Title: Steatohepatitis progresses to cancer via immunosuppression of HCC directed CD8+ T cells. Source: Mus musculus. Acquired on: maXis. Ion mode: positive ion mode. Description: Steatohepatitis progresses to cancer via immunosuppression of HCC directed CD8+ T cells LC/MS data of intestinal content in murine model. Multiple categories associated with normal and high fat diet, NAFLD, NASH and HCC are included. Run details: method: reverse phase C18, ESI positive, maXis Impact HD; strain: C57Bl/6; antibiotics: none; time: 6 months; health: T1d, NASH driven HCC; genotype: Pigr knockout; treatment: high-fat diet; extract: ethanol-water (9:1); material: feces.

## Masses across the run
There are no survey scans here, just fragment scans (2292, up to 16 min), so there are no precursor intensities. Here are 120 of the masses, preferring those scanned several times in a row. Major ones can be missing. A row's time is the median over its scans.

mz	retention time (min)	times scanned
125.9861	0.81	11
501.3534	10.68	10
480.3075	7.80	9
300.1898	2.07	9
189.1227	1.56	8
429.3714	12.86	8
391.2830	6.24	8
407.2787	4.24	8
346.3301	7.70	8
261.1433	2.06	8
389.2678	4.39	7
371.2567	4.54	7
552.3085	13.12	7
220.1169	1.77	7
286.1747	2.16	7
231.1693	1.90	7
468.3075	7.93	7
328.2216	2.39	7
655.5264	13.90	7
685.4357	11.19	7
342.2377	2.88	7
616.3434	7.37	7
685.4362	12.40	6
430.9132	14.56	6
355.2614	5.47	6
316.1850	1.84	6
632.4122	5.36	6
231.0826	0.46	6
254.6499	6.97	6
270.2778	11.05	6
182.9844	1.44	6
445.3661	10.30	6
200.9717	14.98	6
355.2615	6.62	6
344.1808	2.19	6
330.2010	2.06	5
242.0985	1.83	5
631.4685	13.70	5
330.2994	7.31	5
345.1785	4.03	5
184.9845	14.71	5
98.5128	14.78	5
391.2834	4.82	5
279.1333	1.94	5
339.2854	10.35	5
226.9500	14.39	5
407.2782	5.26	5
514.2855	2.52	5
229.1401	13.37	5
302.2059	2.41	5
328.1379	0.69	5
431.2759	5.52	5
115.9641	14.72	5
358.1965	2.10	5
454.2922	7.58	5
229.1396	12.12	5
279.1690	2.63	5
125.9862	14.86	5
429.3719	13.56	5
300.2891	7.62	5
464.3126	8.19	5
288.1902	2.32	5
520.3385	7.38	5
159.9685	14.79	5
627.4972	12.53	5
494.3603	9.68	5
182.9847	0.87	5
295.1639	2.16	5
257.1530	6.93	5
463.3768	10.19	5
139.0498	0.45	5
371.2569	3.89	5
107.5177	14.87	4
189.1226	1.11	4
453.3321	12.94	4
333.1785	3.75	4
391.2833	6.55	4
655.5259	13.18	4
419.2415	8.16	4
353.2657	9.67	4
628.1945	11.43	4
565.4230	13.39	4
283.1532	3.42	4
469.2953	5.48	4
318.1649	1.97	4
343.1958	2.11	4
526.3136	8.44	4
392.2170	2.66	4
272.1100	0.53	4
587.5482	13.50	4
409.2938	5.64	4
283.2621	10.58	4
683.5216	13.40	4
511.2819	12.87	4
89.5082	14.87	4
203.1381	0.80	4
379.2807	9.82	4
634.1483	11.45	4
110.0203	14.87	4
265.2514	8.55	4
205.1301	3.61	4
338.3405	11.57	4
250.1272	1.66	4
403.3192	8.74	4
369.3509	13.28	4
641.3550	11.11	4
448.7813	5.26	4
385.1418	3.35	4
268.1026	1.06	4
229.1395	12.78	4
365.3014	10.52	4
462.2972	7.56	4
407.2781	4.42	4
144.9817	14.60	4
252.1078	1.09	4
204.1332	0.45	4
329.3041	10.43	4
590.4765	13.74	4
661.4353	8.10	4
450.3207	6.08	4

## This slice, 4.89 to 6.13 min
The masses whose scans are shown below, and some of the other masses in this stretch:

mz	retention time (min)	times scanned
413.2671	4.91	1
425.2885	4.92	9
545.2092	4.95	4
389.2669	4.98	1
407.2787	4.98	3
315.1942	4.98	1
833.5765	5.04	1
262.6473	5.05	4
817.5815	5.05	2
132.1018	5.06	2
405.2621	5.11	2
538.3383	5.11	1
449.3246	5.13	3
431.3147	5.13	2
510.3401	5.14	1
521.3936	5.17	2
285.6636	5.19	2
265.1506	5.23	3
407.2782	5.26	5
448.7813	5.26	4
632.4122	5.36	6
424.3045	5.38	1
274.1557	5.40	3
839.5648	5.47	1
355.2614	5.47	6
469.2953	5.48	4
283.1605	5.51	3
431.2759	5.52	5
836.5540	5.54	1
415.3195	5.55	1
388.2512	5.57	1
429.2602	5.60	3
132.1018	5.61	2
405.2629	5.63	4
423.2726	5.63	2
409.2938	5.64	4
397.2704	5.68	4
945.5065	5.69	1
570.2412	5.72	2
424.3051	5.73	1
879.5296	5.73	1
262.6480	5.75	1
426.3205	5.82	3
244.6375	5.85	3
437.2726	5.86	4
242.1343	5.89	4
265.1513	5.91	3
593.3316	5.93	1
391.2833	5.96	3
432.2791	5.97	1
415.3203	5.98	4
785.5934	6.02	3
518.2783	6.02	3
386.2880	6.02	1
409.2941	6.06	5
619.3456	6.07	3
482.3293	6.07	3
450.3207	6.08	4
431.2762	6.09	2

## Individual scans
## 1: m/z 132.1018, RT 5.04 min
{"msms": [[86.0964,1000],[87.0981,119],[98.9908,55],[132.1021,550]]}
Likely formula C6H13NO2 ([M+H]+, ion C6H14NO2+).
Peak assignments:
132.1021 precursor
86.0964 C5H12N+ loss of CH2O2

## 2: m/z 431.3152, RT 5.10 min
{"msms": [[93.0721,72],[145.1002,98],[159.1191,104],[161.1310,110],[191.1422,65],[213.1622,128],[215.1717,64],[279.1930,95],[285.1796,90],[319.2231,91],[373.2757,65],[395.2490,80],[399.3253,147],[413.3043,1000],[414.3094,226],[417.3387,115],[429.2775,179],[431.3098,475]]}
Composition C27H43O4+; not identified further.
Peak assignments:
413.3043 C27H41O3+ loss of H2O
373.2757 C24H37O3+ loss of C3H6O
279.1930 C17H27O3+
213.1622 C16H21+
191.1422 C13H19O+
161.1310 C12H17+
145.1002 C11H13+

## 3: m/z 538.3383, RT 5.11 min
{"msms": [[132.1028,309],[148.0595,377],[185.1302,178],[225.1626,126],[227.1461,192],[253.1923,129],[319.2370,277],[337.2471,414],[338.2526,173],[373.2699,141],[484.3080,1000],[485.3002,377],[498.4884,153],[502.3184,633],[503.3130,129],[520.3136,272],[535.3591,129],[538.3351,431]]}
[M+H]+ of C29H47NO8; a weak lead is Glu-CA, CC(CCC(=O)NC(CCC(=O)O)C(=O)O)C1CCC2C3C(O)CC4CC(O)CCC4(C)C3CC(O)C12C or something close to it.
Possible structures for C29H47NO8 [M+H]+ (probability):
Glu-CA, CC(CCC(=O)NC(CCC(=O)O)C(=O)O)C1CCC2C3C(O)CC4CC(O)CCC4(C)C3CC(O)C12C (0.15)
CC(CCC(=O)O)C1CCC2C3C(O)CC4CC(OC(=O)CCC(N)C(=O)O)CCC4(C)C3CC(O)C12C (0.04)
not listed (0.81)
Peak assignments:
538.3351 precursor
502.3184 C29H44NO6+ loss of 2 H2O
484.3080 C29H42NO5+ loss of 3 H2O
225.1626 C17H21+
148.0595 C5H10NO4+
132.1028 C6H14NO2+

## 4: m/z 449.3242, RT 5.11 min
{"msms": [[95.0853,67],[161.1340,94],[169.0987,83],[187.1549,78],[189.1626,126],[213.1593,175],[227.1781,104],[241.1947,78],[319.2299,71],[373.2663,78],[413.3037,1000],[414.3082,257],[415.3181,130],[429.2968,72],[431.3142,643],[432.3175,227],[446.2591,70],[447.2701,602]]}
Composition C27H45O5+; not identified further.
Peak assignments:
431.3142 C27H43O4+ loss of H2O
413.3037 C27H41O3+ loss of 2 H2O
241.1947 C18H25+
227.1781 C17H23+
189.1626 C14H21+
95.0853 C7H11+

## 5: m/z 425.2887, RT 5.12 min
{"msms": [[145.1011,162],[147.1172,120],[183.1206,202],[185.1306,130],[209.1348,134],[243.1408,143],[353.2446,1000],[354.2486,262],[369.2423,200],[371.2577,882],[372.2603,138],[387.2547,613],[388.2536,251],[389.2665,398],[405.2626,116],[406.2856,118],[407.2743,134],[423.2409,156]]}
Composition C24H41O6+; not identified further.
Peak assignments:
389.2665 C24H37O4+ loss of 2 H2O
371.2577 C24H35O3+ loss of 3 H2O
353.2446 C24H33O2+
185.1306 C14H17+
147.1172 C11H15+
145.1011 C11H13+

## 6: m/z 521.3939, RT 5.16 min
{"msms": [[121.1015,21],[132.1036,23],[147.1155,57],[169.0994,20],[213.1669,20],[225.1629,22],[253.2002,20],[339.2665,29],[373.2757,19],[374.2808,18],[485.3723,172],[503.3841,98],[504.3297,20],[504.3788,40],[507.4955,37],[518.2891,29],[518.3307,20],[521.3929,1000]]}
Composition C30H53N2O5+; not identified further.
Possible structures for C30H52N2O5 [M+H]+ (probability):
CC(CCC(=O)NCCCCCC(=O)NO)C1CCC2C3C(O)CC4CC(O)CCC4(C)C3CCC12C (0.09)
Lys-CDCA, CC(CCC(=O)NC(CCCCN)C(=O)O)C1CCC2C3C(O)CC4CC(O)CCC4(C)C3CCC12C (0.05)
CC(CCC(=O)NCCCCC(N)C(=O)O)C1CCC2C3C(O)CC4CC(O)CCC4(C)C3CCC12C (in silico) (0.05)
not listed (0.81)
Peak assignments:
521.3929 precursor
503.3841 C30H51N2O4+ loss of H2O
485.3723 C30H49N2O3+ loss of 2 H2O
373.2757 C24H37O3+
339.2665 C19H35N2O3+
225.1629 C17H21+
147.1155 C11H15+
121.1015 C9H13+

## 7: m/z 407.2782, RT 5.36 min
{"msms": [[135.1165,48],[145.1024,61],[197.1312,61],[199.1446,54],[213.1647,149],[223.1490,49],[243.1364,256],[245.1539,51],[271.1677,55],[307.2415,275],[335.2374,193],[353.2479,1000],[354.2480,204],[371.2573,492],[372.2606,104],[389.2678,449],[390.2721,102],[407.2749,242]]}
[M+H]+ of C24H38O5. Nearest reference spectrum 3-alpha-7-beta-12-keto, CC(CCC(=O)O)C1CCC2C3C(O)CC4CC(O)CCC4(C)C3CC(=O)C12C; the fit is partial, so an isomer is as likely.
Peak assignments:
407.2749 precursor
389.2678 C24H37O4+ loss of H2O
371.2573 C24H35O3+ loss of 2 H2O
353.2479 C24H33O2+ loss of 3 H2O
335.2374 C24H31O+
307.2415 C23H31+
245.1539 C16H21O2+
213.1647 C16H21+
197.1312 C15H17+
145.1024 C11H13+

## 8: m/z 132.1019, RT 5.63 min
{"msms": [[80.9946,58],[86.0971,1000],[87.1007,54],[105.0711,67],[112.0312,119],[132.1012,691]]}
Likely formula C6H13NO2 ([M+H]+, ion C6H14NO2+).
Possible structures for C6H13NO2 [M+H]+ (probability):
Leucine, CC(C)CC(N)C(=O)O (0.45)
Isoleucine, CCC(C)C(N)C(=O)O (0.09)
not listed (0.46)
Peak assignments:
132.1012 precursor
86.0971 C5H12N+ loss of CH2O2

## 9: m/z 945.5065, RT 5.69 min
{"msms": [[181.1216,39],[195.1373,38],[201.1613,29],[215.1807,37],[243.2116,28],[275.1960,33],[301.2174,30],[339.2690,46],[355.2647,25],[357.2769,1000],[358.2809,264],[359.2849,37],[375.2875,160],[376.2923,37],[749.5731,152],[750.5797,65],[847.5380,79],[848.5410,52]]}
Composition C48H81O14S2+; not identified further.
Peak assignments:
847.5380 C48H79O10S+ loss of H2O4S
749.5731 C45H81O6S+
375.2875 C24H39O3+
357.2769 C24H37O2+

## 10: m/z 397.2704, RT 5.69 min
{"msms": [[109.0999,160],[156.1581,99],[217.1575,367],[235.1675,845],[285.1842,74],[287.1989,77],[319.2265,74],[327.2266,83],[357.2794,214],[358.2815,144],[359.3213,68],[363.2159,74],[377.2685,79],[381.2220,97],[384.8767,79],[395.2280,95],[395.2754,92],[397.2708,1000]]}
Composition C24H38NaO3+; not identified further. Another ion of the same compound would help confirm this.
Peak assignments:
397.2708 precursor
327.2266 C20H32NaO2+ loss of C4H6O

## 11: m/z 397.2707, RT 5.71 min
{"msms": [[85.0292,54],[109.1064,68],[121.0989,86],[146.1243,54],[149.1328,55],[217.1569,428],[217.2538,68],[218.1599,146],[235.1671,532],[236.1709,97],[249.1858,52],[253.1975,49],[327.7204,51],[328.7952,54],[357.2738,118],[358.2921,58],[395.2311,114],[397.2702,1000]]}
Composition C24H38NaO3+; not identified further. Another ion of the same compound would help confirm this.
Peak assignments:
397.2702 precursor
249.1858 C16H25O2+
149.1328 C11H17+
85.0292 C4H5O2+

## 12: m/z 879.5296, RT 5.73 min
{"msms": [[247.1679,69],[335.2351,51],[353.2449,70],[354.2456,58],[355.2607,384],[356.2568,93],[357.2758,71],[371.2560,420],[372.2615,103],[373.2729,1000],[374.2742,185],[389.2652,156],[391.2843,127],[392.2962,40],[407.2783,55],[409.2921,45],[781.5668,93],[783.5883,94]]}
Tentative composition C48H79O12S+. A better scan would help confirm this.
Peak assignments:
781.5668 C48H77O8+ loss of H2O4S
389.2652 C24H37O4+
373.2729 C24H37O3+
371.2560 C24H35O3+
357.2758 C24H37O2+
355.2607 C24H35O2+
353.2449 C24H33O2+
335.2351 C24H31O+
247.1679 C16H23O2+

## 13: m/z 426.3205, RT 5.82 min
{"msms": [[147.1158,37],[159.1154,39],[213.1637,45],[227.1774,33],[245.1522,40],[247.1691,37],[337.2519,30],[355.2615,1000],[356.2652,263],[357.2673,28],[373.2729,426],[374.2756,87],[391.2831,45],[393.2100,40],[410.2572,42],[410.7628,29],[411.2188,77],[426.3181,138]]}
[M+NH4]+, C24H40O5, CC(CCC(=O)O)C1CCC2C3C(O)CC4CC(O)CCC4(C)C3CC(O)C12C, cholic acid [level 2].
Peak assignments:
426.3181 precursor
391.2831 C24H39O4+ loss of H2O + NH3
373.2729 C24H37O3+ loss of 2 H2O + NH3
355.2615 C24H35O2+
337.2519 C24H33O+
227.1774 C17H23+
213.1637 C16H21+
159.1154 C12H15+
147.1158 C11H15+

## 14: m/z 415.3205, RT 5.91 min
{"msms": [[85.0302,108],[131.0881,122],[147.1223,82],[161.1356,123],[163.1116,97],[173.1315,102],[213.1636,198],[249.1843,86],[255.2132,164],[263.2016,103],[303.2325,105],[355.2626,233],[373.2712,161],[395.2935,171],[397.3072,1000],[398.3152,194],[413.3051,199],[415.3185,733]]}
Tentative composition C27H43O3+. Class: Steroids and steroid derivatives.
Peak assignments:
415.3185 precursor
397.3072 C27H41O2+ loss of H2O
373.2712 C24H37O3+ loss of C3H6
355.2626 C24H35O2+ loss of C3H8O
303.2325 C20H31O2+
263.2016 C17H27O2+
249.1843 C16H25O2+
213.1636 C16H21+
173.1315 C13H17+
163.1116 C11H15O+

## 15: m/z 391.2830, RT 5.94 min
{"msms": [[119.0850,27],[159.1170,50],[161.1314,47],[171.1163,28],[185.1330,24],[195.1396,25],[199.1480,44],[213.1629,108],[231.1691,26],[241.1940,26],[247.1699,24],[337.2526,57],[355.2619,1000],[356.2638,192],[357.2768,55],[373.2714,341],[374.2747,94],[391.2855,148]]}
Composition C24H39O4+; not identified further.
Peak assignments:
391.2855 precursor
373.2714 C24H37O3+ loss of H2O
355.2619 C24H35O2+ loss of 2 H2O
337.2526 C24H33O+ loss of 3 H2O
213.1629 C16H21+
199.1480 C15H19+
161.1314 C12H17+
159.1170 C12H15+

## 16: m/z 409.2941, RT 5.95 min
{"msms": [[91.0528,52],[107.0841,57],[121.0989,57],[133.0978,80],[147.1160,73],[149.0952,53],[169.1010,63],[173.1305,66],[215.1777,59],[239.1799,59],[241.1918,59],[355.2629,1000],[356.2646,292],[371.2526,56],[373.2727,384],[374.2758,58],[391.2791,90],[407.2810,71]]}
Composition C24H41O5+; not identified further.
Peak assignments:
373.2727 C24H37O3+ loss of 2 H2O
355.2629 C24H35O2+ loss of 3 H2O
215.1777 C16H23+
169.1010 C13H13+
149.0952 C10H13O+
147.1160 C11H15+
107.0841 C8H11+
91.0528 C7H7+

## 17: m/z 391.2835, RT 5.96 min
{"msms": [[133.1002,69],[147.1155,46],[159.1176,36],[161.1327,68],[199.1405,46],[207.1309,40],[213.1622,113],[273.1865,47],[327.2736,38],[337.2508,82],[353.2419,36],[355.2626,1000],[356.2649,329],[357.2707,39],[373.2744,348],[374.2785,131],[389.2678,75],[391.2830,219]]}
Composition C24H39O4+; not identified further. May be an in-source fragment.
Peak assignments:
391.2830 precursor
373.2744 C24H37O3+ loss of H2O
355.2626 C24H35O2+ loss of 2 H2O
337.2508 C24H33O+ loss of 3 H2O
273.1865 C18H25O2+
213.1622 C16H21+
161.1327 C12H17+
147.1155 C11H15+
133.1002 C10H13+

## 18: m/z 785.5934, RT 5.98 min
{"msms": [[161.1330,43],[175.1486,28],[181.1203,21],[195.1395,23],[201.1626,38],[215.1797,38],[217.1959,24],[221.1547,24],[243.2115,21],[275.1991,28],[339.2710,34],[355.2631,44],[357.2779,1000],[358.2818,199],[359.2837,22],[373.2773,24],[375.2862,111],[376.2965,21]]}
Composition C48H81O8+; not identified further.
Peak assignments:
375.2862 C24H39O3+
357.2779 C24H37O2+
355.2631 C24H35O2+
161.1330 C12H17+

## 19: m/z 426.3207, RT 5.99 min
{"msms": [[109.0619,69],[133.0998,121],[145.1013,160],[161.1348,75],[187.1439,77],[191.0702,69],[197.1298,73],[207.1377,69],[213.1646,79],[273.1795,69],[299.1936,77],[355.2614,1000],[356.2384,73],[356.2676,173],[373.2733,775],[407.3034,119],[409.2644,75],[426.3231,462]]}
Composition C24H44NO5+; not identified further.
Possible structures for C24H40O5 [M+NH4]+ (probability):
cholic acid, CC(CCC(=O)O)C1CCC2C3C(O)CC4CC(O)CCC4(C)C3CC(O)C12C (0.26)
1,3,12-Trihydroxycholan-24-oic acid, CC(CCC(=O)O)C1CCC2C3CCC4CC(O)CC(O)C4(C)C3CC(O)C12C (0.05)
not listed (0.69)
Peak assignments:
426.3231 precursor
373.2733 C24H37O3+ loss of 2 H2O + NH3
355.2614 C24H35O2+
213.1646 C16H21+
207.1377 C13H19O2+
191.0702 C11H11O3+
145.1013 C11H13+
133.0998 C10H13+

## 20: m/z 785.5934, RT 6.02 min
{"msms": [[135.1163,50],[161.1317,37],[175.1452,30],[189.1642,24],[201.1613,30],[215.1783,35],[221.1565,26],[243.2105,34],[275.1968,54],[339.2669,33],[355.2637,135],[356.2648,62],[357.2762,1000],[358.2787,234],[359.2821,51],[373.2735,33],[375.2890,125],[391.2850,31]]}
Composition C48H81O8+; not identified further.
Peak assignments:
375.2890 C24H39O3+
357.2762 C24H37O2+
355.2637 C24H35O2+
135.1163 C10H15+

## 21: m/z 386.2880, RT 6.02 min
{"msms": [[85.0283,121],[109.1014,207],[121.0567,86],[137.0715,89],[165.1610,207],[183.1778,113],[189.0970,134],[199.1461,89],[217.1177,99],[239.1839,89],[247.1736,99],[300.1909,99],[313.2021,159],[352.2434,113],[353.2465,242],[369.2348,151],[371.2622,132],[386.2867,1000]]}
Composition C21H40NO5+; not identified further. A better scan would help confirm this.

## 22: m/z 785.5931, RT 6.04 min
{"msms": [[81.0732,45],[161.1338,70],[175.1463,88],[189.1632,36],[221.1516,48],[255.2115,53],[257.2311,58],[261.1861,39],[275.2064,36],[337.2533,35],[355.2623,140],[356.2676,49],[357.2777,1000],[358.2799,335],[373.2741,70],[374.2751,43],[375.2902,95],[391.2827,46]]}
Composition C48H81O8+; not identified further.
Peak assignments:
391.2827 C24H39O4+
375.2902 C24H39O3+
373.2741 C24H37O3+
357.2777 C24H37O2+
355.2623 C24H35O2+
255.2115 C19H27+
221.1516 C14H21O2+
161.1338 C12H17+

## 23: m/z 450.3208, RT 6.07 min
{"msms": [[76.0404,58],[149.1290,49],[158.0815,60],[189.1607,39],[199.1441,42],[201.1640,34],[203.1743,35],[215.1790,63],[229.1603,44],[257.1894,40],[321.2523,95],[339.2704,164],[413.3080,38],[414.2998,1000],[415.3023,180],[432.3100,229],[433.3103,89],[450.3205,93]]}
Tentative: Glycoursodeoxycholic acid (C26H43NO5, [M+H]+), CC(CCC(=O)NCC(=O)O)C1CCC2C3C(O)CC4CC(O)CCC4(C)C3CCC12C, or a close isomer. Could also be Glycohyodeoxycholic acid (CC(CCC(=O)NCC(=O)O)C1CCC2C3CC(O)C4CC(O)CCC4(C)C3CCC12C).
Peak assignments:
450.3205 precursor
432.3100 C26H42NO4+ loss of H2O
414.2998 C26H40NO3+ loss of 2 H2O
339.2704 C24H35O+
257.1894 C18H25O+
229.1603 C16H21O+
215.1790 C16H23+
201.1640 C15H21+
158.0815 C7H12NO3+

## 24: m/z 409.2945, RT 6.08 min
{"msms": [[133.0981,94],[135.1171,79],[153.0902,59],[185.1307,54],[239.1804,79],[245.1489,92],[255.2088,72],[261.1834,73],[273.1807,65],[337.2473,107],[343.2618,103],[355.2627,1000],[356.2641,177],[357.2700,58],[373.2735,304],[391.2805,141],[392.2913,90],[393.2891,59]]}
Composition C24H41O5+; not identified further. Class: Steroids and steroid derivatives.
Possible structures for C24H40O5 [M+H]+ (probability):
cholic acid, CC(CCC(=O)O)C1CCC2C3C(O)CC4CC(O)CCC4(C)C3CC(O)C12C (0.07)
Muricholic acid, CC(CCC(=O)O)C1CCC2C3C(O)C(O)C4CC(O)CCC4(C)C3CCC12C (0.04)
not listed (0.89)
Peak assignments:
391.2805 C24H39O4+ loss of H2O
373.2735 C24H37O3+ loss of 2 H2O
355.2627 C24H35O2+ loss of 3 H2O
343.2618 C23H35O2+
261.1834 C17H25O2+
185.1307 C14H17+
153.0902 C9H13O2+
135.1171 C10H15+

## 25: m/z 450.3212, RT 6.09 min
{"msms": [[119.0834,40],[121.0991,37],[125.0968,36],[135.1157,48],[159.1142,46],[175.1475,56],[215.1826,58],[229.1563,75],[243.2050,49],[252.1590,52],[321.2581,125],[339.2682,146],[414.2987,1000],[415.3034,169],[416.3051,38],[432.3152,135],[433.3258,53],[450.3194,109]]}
Glycoursodeoxycholic acid, CC(CCC(=O)NCC(=O)O)C1CCC2C3C(O)CC4CC(O)CCC4(C)C3CCC12C or a close isomer (C26H43NO5, [M+H]+).
Peak assignments:
450.3194 precursor
414.2987 C26H40NO3+ loss of 2 H2O
339.2682 C24H35O+
321.2581 C24H33+
252.1590 C14H22NO3+
175.1475 C13H19+
135.1157 C10H15+

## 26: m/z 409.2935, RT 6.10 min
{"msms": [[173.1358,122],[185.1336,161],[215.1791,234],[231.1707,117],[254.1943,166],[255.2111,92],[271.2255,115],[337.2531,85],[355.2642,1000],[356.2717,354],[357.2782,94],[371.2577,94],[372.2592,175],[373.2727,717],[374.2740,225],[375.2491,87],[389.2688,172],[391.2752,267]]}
Composition C24H41O5+; not identified further.
Peak assignments:
373.2727 C24H37O3+ loss of 2 H2O
355.2642 C24H35O2+ loss of 3 H2O
337.2531 C24H33O+
271.2255 C16H31O3+
215.1791 C16H23+
185.1336 C14H17+

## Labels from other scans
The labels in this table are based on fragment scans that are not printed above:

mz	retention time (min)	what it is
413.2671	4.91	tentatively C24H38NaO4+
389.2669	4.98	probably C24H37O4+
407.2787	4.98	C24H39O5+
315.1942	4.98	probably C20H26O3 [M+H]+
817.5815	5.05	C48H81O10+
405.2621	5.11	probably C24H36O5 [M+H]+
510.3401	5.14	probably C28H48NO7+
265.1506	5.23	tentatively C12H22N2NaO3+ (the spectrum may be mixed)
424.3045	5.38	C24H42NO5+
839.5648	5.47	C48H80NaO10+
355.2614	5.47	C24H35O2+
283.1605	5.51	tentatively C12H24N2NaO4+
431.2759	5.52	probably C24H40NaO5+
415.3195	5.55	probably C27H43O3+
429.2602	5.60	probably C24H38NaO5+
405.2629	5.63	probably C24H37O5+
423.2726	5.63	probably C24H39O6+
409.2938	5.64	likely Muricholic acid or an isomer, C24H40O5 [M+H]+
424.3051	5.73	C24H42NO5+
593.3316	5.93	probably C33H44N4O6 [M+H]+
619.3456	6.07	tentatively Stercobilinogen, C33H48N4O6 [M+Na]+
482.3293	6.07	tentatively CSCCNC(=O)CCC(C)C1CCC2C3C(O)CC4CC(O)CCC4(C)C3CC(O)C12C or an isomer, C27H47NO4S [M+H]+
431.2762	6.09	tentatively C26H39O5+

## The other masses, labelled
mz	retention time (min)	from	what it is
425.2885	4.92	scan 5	C24H41O6+
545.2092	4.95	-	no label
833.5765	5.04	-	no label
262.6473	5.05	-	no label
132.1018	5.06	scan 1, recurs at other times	probably C6H13NO2 [M+H]+ (perhaps background, or a peak's tail)
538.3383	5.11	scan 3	tentatively Glu-CA or an isomer, C29H47NO8 [M+H]+
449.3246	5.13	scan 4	C27H45O5+
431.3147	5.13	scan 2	C27H43O4+
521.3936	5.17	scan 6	C30H53N2O5+
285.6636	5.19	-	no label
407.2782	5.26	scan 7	tentatively 3-alpha-7-beta-12-keto or an isomer, C24H38O5 [M+H]+
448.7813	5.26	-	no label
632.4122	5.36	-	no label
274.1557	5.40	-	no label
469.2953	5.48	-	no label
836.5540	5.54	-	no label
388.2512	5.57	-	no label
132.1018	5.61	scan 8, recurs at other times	probably C6H13NO2 [M+H]+ (perhaps background, or a peak's tail)
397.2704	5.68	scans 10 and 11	probably C24H38NaO3+
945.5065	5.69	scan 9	C48H81O14S2+
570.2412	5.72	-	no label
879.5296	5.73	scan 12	tentatively C48H79O12S+
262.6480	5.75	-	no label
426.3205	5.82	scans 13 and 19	putatively cholic acid, C24H40O5 [M+NH4]+
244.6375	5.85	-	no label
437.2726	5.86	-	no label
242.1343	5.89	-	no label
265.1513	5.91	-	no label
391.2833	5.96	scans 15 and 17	C24H39O4+
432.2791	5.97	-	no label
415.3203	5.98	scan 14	tentatively C27H43O3+
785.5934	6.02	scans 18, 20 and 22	C48H81O8+
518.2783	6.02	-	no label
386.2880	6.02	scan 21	probably C21H40NO5+
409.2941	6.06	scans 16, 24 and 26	C24H41O5+
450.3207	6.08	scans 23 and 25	Glycoursodeoxycholic acid or an isomer, C26H43NO5 [M+H]+